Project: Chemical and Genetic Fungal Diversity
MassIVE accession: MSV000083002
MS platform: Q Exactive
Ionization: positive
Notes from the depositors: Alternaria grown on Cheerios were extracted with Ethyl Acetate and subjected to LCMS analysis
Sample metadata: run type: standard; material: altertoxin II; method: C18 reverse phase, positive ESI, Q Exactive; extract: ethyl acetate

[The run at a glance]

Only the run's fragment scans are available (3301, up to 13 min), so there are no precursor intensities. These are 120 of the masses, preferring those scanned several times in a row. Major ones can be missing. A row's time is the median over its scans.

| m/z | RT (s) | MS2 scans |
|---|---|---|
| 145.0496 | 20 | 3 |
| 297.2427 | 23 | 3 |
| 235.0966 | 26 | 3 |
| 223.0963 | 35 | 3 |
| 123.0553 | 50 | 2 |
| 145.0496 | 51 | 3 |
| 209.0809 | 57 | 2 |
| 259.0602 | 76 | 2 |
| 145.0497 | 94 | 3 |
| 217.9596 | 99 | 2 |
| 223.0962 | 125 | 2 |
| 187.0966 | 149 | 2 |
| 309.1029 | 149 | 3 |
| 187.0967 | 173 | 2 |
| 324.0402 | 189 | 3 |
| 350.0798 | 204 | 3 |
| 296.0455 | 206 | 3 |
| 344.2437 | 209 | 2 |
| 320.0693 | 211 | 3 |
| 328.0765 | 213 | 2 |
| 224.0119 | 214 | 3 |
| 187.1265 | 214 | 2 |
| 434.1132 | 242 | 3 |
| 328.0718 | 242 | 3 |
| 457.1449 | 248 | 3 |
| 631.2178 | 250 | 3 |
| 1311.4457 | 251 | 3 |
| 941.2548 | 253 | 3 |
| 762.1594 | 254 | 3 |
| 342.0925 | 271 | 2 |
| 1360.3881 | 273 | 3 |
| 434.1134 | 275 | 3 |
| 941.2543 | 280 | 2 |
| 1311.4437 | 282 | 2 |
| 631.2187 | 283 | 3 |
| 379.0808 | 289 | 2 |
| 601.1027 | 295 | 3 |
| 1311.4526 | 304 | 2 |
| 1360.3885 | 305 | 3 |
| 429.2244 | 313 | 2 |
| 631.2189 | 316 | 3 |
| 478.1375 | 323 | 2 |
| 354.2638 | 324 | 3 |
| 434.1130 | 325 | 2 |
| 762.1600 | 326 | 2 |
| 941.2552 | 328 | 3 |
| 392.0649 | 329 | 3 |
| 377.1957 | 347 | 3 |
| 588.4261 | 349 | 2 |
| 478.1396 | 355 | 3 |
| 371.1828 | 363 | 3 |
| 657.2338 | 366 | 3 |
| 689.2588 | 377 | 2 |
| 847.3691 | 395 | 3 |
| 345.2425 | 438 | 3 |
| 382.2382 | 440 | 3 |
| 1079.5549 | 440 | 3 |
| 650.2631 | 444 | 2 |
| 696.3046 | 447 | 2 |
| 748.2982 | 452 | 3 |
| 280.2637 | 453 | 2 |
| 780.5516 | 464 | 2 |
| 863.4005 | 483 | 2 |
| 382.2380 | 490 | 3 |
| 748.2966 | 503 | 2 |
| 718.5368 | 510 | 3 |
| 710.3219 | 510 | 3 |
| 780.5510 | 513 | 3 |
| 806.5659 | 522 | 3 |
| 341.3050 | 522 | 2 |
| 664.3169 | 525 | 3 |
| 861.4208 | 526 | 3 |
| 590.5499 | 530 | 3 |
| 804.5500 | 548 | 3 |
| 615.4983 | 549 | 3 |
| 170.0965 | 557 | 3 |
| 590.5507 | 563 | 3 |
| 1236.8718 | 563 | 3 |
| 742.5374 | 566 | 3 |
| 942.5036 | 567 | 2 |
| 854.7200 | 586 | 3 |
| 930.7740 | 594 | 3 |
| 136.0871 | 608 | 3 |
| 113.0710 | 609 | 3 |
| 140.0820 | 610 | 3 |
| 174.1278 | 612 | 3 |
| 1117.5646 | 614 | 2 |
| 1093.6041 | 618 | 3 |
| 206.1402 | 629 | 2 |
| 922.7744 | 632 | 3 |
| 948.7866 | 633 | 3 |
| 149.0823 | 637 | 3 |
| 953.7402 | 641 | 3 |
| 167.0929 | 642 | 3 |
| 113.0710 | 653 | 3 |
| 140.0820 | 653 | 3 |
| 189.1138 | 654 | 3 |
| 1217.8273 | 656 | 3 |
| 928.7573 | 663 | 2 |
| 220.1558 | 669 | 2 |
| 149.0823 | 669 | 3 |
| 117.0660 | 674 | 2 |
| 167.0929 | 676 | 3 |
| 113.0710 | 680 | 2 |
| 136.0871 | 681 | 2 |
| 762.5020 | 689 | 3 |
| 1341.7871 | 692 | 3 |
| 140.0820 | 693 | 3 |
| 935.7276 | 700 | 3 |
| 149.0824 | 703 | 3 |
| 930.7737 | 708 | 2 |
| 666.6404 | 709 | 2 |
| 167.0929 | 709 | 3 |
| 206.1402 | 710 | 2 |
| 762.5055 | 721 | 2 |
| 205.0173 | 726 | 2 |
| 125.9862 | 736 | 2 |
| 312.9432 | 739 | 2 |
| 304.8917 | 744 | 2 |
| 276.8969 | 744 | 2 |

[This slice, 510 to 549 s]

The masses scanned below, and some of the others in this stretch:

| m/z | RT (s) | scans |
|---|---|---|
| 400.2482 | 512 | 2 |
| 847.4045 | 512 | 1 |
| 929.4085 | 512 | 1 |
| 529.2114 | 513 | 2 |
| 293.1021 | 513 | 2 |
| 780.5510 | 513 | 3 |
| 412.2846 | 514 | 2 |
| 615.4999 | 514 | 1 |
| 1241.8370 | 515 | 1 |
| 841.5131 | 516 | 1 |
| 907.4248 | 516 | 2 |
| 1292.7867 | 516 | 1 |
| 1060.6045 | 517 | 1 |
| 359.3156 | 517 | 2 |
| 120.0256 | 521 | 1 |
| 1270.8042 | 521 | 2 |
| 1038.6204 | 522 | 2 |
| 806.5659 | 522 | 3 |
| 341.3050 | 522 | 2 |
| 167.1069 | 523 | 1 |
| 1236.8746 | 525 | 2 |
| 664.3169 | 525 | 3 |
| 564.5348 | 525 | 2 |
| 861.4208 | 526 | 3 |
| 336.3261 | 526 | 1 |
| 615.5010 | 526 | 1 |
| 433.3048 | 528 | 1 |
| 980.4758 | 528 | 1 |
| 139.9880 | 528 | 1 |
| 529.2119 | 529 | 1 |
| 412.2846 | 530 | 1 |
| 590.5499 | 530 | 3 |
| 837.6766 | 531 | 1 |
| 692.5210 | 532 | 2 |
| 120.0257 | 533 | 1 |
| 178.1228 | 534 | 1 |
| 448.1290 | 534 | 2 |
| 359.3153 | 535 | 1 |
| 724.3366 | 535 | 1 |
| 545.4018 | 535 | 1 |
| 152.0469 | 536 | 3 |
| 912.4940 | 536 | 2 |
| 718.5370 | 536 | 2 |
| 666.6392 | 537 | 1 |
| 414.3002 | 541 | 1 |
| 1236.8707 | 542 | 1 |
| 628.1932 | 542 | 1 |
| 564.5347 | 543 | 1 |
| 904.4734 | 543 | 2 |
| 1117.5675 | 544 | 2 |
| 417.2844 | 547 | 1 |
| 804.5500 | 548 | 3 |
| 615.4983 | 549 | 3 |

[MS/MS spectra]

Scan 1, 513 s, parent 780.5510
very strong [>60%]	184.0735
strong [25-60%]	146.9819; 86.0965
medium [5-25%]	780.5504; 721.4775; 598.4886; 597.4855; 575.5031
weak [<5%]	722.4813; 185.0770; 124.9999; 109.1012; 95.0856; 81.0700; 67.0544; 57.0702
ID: Ion formula C42H80NNaO8P+; adduct and structure open. Estimated probability 0.99.
Peaks: m/z 81.0700 C6H9+ | m/z 86.0965 C5H12N+ | m/z 95.0856 C7H11+ | m/z 146.9819 C2H5NaO4P+ | m/z 721.4775 C39H71NaO8P+ loss of C3H9N | m/z 780.5504 C42H80NNaO8P+ precursor

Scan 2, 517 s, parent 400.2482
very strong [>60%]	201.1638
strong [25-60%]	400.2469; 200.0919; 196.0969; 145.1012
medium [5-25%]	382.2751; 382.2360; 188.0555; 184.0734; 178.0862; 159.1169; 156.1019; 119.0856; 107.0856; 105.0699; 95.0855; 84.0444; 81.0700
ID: Likely formula C24H33NO4 ([M+H]+, ion C24H34NO4+). Estimated probability 0.98.
Possible structures for C24H33NO4 [M+H]+ (probability): CC=CC=CC1C=CC2CC(C)CCC2C1(C)C(=O)C1C(=O)NC(C(C)O)C1=O, p=0.17 | CC=CC=CC1C=CC2CC(C)CCC2C1(C)C(=O)C1=C(O)C(CO)N(C)C1=O (in silico), p=0.07 | other, p=0.76
Peaks: m/z 81.0700 C6H9+ | m/z 84.0444 C4H6NO+ | m/z 95.0855 C7H11+ | m/z 105.0699 C8H9+ | m/z 107.0856 C8H11+ | m/z 119.0856 C9H11+ | m/z 145.1012 C11H13+ | m/z 156.1019 C8H14NO2+ | m/z 159.1169 C12H15+ | m/z 178.0862 C10H12NO2+ | m/z 196.0969 C10H14NO3+ | m/z 200.0919 C9H14NO4+ | m/z 201.1638 C15H21+ | m/z 400.2469 C24H34NO4+ precursor

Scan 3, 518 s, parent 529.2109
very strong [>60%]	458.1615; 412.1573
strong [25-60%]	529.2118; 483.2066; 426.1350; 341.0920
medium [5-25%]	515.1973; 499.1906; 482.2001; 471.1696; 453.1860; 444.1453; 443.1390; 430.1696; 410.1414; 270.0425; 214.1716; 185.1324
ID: Mass differences fit CH2O2 to 483.2066.

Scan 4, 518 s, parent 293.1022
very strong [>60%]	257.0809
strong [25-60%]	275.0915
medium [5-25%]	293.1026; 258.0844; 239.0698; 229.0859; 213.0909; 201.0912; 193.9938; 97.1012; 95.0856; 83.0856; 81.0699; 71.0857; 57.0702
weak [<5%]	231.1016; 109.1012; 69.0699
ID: Tentative: Altenuene (C15H16O6, [M+H]+), COc1cc(O)c2c(c1)C1=CC(O)C(O)CC1(C)OC2=O, or a close isomer.
Peaks: m/z 201.0912 C13H13O2+ loss of C2H4O4 | m/z 213.0909 C14H13O2+ loss of CH4O4 | m/z 229.0859 C14H13O3+ loss of CH2O2 + H2O | m/z 231.1016 C14H15O3+ loss of CH2O3 | m/z 239.0698 C15H11O3+ loss of 3 H2O | m/z 257.0809 C15H13O4+ loss of 2 H2O | m/z 275.0915 C15H15O5+ loss of H2O | m/z 293.1026 C15H17O6+ precursor

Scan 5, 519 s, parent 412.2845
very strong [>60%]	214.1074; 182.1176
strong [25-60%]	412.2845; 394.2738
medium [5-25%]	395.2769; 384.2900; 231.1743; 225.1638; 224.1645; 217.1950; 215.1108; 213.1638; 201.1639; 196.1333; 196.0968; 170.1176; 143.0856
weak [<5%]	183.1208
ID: Ion formula C26H38NO3+; adduct and structure open. Estimated probability 0.99.
Peaks: m/z 143.0856 C11H11+ | m/z 170.1176 C9H16NO2+ | m/z 182.1176 C10H16NO2+ | m/z 196.0968 C10H14NO3+ | m/z 196.1333 C11H18NO2+ | m/z 201.1639 C15H21+ | m/z 213.1638 C16H21+ | m/z 217.1950 C16H25+ | m/z 224.1645 C13H22NO2+ | m/z 225.1638 C17H21+ | m/z 231.1743 C16H23O+ | m/z 384.2900 C25H38NO2+ loss of CO | m/z 394.2738 C26H36NO2+ loss of H2O | m/z 412.2845 C26H38NO3+ precursor

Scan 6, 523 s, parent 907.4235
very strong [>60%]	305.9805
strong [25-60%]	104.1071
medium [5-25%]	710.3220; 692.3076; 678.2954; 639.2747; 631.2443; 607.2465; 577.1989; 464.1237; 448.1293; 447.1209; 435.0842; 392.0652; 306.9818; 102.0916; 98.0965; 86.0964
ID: By mass alone: 104.1071 C5H14NO+, 102.0916 C5H12NO+, 98.0965 C6H12N+, 86.0964 C5H12N+. Possible markers: 104.1071 (choline).

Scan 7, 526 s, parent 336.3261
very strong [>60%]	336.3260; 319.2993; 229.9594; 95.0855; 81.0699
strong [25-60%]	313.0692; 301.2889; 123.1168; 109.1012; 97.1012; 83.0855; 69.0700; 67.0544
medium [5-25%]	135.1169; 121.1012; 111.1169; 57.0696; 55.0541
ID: Tentatively the lipid FA 22:2 amide (C22H41NO, [M+H]+). Estimated probability 0.90.
Peaks: m/z 55.0541 C4H7+ | m/z 57.0696 C4H9+ | m/z 67.0544 C5H7+ | m/z 69.0700 C5H9+ | m/z 81.0699 C6H9+ | m/z 83.0855 C6H11+ | m/z 95.0855 C7H11+ | m/z 97.1012 C7H13+ | m/z 109.1012 C8H13+ | m/z 111.1169 C8H15+ | m/z 121.1012 C9H13+ | m/z 123.1168 C9H15+ | m/z 135.1169 C10H15+ | m/z 301.2889 C22H37+ loss of H2O + NH3 | m/z 319.2993 C22H39O+ loss of NH3 | m/z 336.3260 C22H42NO+ precursor

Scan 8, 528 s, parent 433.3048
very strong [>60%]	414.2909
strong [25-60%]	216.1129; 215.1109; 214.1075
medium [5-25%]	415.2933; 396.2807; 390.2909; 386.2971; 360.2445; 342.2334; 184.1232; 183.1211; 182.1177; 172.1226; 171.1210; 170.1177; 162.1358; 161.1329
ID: By mass alone: 170.1177 C9H16NO2+, 161.1329 C12H17+.

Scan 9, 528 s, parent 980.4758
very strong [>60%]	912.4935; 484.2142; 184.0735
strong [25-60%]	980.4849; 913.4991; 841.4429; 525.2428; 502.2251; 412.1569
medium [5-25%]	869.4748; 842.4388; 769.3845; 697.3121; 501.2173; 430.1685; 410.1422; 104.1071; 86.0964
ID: By mass alone: 104.1071 C5H14NO+, 86.0964 C5H12N+.

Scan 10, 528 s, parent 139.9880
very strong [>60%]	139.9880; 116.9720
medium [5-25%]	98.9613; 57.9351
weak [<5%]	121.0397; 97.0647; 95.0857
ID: Reads as inorganic or metal-containing ion. Estimated probability 0.80.

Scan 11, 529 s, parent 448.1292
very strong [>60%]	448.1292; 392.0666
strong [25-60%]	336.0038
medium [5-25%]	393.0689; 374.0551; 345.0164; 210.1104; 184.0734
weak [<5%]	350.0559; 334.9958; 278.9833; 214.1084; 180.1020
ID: Reads as metal adduct ion. Estimated probability 0.50.

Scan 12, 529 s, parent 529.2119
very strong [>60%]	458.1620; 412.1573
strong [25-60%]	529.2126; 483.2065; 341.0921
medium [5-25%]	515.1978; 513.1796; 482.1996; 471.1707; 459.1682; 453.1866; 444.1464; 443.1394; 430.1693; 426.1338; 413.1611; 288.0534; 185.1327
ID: Mass differences fit CH2O2 to 483.2065.

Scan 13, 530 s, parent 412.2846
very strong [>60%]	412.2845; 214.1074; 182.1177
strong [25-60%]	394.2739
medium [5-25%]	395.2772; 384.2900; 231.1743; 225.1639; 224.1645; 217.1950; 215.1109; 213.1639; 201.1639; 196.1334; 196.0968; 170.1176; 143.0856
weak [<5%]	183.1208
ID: Ion formula C26H38NO3+; adduct and structure open. Estimated probability 0.99.
Peaks: m/z 143.0856 C11H11+ | m/z 170.1176 C9H16NO2+ | m/z 182.1177 C10H16NO2+ | m/z 196.0968 C10H14NO3+ | m/z 196.1334 C11H18NO2+ | m/z 201.1639 C15H21+ | m/z 213.1639 C16H21+ | m/z 217.1950 C16H25+ | m/z 224.1645 C13H22NO2+ | m/z 225.1639 C17H21+ | m/z 231.1743 C16H23O+ | m/z 384.2900 C25H38NO2+ loss of CO | m/z 394.2739 C26H36NO2+ loss of H2O | m/z 412.2845 C26H38NO3+ precursor

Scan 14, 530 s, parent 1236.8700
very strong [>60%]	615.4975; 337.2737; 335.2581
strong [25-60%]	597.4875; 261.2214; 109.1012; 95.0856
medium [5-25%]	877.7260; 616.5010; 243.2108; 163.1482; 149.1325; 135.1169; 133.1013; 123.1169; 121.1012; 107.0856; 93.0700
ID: By mass alone: 163.1482 C12H19+, 149.1325 C11H17+, 135.1169 C10H15+, 133.1013 C10H13+, 123.1169 C9H15+, 121.1012 C9H13+, 109.1012 C8H13+, 107.0856 C8H11+, 95.0856 C7H11+, 93.0700 C7H9+.

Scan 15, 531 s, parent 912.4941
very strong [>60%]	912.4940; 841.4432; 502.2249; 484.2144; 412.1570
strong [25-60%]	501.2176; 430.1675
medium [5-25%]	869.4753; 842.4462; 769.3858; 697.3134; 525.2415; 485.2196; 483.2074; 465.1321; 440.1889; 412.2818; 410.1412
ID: Unassigned.

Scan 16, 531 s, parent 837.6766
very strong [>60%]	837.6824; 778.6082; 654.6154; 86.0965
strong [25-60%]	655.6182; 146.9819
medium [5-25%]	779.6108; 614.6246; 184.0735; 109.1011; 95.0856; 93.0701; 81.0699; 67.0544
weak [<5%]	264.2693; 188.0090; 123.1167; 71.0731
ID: By mass alone: 109.1011 C8H13+, 95.0856 C7H11+, 93.0701 C7H9+, 86.0965 C5H12N+, 81.0699 C6H9+, 67.0544 C5H7+.

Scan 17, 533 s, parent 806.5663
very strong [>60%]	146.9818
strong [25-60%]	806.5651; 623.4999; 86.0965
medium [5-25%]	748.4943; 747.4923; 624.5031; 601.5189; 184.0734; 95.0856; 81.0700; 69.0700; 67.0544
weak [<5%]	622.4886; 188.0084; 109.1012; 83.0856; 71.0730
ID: Likely formula C44H82NO8P ([M+Na]+, ion C44H82NNaO8P+). Estimated probability 0.84.
Peaks: m/z 67.0544 C5H7+ | m/z 69.0700 C5H9+ | m/z 81.0700 C6H9+ | m/z 86.0965 C5H12N+ | m/z 95.0856 C7H11+ | m/z 109.1012 C8H13+ | m/z 146.9818 C2H5NaO4P+ | m/z 188.0084 C4H8NNaO4P+ | m/z 747.4923 C41H73NaO8P+ loss of C3H9N | m/z 806.5651 C44H82NNaO8P+ precursor

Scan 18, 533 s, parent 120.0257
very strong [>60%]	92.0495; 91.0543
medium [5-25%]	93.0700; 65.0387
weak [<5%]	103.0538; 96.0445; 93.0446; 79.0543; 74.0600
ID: Unknown.

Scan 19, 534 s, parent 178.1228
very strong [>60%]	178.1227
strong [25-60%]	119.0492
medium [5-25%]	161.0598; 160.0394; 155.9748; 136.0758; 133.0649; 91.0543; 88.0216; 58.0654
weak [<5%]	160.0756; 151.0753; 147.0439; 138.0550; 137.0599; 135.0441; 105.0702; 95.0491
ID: Likely formula C11H15NO ([M+H]+, ion C11H16NO+). Estimated probability 0.82.
Peaks: m/z 58.0654 C3H8N+ | m/z 91.0543 C7H7+ loss of C4H9NO | m/z 95.0491 C6H7O+ loss of C5H9N | m/z 105.0702 C8H9+ loss of C3H7NO | m/z 119.0492 C8H7O+ loss of C3H9N | m/z 133.0649 C9H9O+ loss of C2H7N | m/z 136.0758 C8H10NO+ loss of C3H6 | m/z 178.1227 C11H16NO+ precursor

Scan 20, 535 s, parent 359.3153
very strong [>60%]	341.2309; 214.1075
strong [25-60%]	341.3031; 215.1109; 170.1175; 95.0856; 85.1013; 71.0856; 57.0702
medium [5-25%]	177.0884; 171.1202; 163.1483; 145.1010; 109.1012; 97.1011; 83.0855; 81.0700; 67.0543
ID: Ion formula C21H43O4+; adduct and structure open.

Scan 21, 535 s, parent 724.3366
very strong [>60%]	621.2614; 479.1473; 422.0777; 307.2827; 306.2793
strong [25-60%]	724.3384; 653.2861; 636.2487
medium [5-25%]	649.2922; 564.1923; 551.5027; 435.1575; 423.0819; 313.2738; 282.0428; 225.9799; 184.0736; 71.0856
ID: By mass alone: 71.0856 C5H11+.

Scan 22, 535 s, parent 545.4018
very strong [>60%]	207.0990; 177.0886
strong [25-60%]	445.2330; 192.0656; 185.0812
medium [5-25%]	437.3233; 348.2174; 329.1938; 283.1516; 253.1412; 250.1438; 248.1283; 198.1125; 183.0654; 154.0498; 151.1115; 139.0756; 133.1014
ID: By mass alone: 154.0498 C7H8NO3+, 151.1115 C10H15O+, 139.0756 C8H11O2+, 133.1014 C10H13+.

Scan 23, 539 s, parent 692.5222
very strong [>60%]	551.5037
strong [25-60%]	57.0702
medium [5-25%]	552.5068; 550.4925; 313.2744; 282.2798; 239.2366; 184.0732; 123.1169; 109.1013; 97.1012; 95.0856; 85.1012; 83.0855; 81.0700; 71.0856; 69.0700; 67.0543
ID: Ion formula C37H75NO8P+; adduct and structure open. Estimated probability 1.00.
Peaks: m/z 57.0702 C4H9+ | m/z 67.0543 C5H7+ | m/z 69.0700 C5H9+ | m/z 71.0856 C5H11+ | m/z 81.0700 C6H9+ | m/z 83.0855 C6H11+ | m/z 85.1012 C6H13+ | m/z 95.0856 C7H11+ | m/z 97.1012 C7H13+ | m/z 109.1013 C8H13+ | m/z 123.1169 C9H15+ | m/z 184.0732 C5H15NO4P+ | m/z 239.2366 C16H31O+ | m/z 282.2798 C18H36NO+ | m/z 313.2744 C19H37O3+ | m/z 551.5037 C35H67O4+

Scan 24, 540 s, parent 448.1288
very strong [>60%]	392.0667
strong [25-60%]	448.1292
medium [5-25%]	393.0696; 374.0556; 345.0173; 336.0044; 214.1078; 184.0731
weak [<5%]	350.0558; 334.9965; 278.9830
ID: Reads as metal adduct ion. Estimated probability 0.50.

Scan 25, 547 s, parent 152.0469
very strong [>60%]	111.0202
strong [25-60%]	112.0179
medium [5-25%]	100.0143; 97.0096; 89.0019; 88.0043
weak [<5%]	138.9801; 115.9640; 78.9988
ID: Tentative composition C6H11KNO+. Another ion of the same compound would help confirm this. Estimated probability 0.57.
Peaks: m/z 111.0202 C4H8KO+ loss of C2H3N

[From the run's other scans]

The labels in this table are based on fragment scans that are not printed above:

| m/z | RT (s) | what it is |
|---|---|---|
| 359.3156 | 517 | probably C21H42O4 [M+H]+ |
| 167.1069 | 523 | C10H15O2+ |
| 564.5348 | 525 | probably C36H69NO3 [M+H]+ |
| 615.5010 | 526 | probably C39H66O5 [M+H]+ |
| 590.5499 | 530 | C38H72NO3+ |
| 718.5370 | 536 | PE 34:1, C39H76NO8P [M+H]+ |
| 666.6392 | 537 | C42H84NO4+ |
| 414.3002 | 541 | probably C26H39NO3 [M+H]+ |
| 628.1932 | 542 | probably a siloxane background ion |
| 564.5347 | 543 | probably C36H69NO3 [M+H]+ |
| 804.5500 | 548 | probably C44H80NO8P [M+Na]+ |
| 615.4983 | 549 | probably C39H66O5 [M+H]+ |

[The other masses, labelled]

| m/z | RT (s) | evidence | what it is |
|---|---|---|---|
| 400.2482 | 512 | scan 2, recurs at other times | probably C24H33NO4 [M+H]+ (perhaps background, or a peak's tail) |
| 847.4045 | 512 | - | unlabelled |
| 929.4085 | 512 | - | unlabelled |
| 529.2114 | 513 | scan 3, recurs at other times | unlabelled (perhaps background, or a peak's tail) |
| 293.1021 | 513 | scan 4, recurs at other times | tentatively Altenuene or an isomer, C15H16O6 [M+H]+ (perhaps background, or a peak's tail) |
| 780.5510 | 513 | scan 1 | C42H80NNaO8P+ |
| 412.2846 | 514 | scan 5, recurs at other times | C26H38NO3+ (perhaps background, or a peak's tail) |
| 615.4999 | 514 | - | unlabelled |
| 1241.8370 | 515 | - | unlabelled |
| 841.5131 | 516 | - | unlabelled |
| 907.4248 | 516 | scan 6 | unlabelled |
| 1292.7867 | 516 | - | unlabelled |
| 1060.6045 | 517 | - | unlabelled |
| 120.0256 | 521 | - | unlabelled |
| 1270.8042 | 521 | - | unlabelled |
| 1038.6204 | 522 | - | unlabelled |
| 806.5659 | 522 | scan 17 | probably C44H82NO8P [M+Na]+ |
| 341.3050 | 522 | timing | probably [M+H-H2O]+ of the molecule that gives 359.3156 (C21H42O4) |
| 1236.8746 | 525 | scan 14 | unlabelled |
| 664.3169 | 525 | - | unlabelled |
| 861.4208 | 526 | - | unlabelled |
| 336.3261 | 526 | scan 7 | tentatively FA 22:2 amide, C22H41NO [M+H]+, usually a lab contaminant |
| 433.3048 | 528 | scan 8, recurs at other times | unlabelled (perhaps background, or a peak's tail) |
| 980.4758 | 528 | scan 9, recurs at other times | unlabelled (perhaps background, or a peak's tail) |
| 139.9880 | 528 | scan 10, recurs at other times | probably an inorganic or metal-containing ion (perhaps background, or a peak's tail) |
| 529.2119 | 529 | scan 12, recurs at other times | unlabelled (perhaps background, or a peak's tail) |
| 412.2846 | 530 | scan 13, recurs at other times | C26H38NO3+ (perhaps background, or a peak's tail) |
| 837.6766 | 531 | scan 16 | unlabelled |
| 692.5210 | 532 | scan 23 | C37H75NO8P+ |
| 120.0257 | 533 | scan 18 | unlabelled |
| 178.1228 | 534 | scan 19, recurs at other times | probably C11H15NO [M+H]+ (perhaps background, or a peak's tail) |
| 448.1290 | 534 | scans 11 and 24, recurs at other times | probably a metal adduct ion (perhaps background, or a peak's tail) |
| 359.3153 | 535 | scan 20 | probably C21H43O4+ |
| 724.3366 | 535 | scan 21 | unlabelled |
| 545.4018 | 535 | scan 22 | unlabelled |
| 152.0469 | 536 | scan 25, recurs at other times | tentatively C6H11KNO+ (perhaps background, or a peak's tail) |
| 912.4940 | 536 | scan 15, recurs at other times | unlabelled (perhaps background, or a peak's tail) |
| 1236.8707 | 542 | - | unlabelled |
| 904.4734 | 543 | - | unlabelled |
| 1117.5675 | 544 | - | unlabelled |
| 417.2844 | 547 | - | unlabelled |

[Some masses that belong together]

- At 517 s, 2 masses probably come from one molecule, C21H42O4: 359.3156 [M+H]+ and 341.3050 [M+H-H2O]+.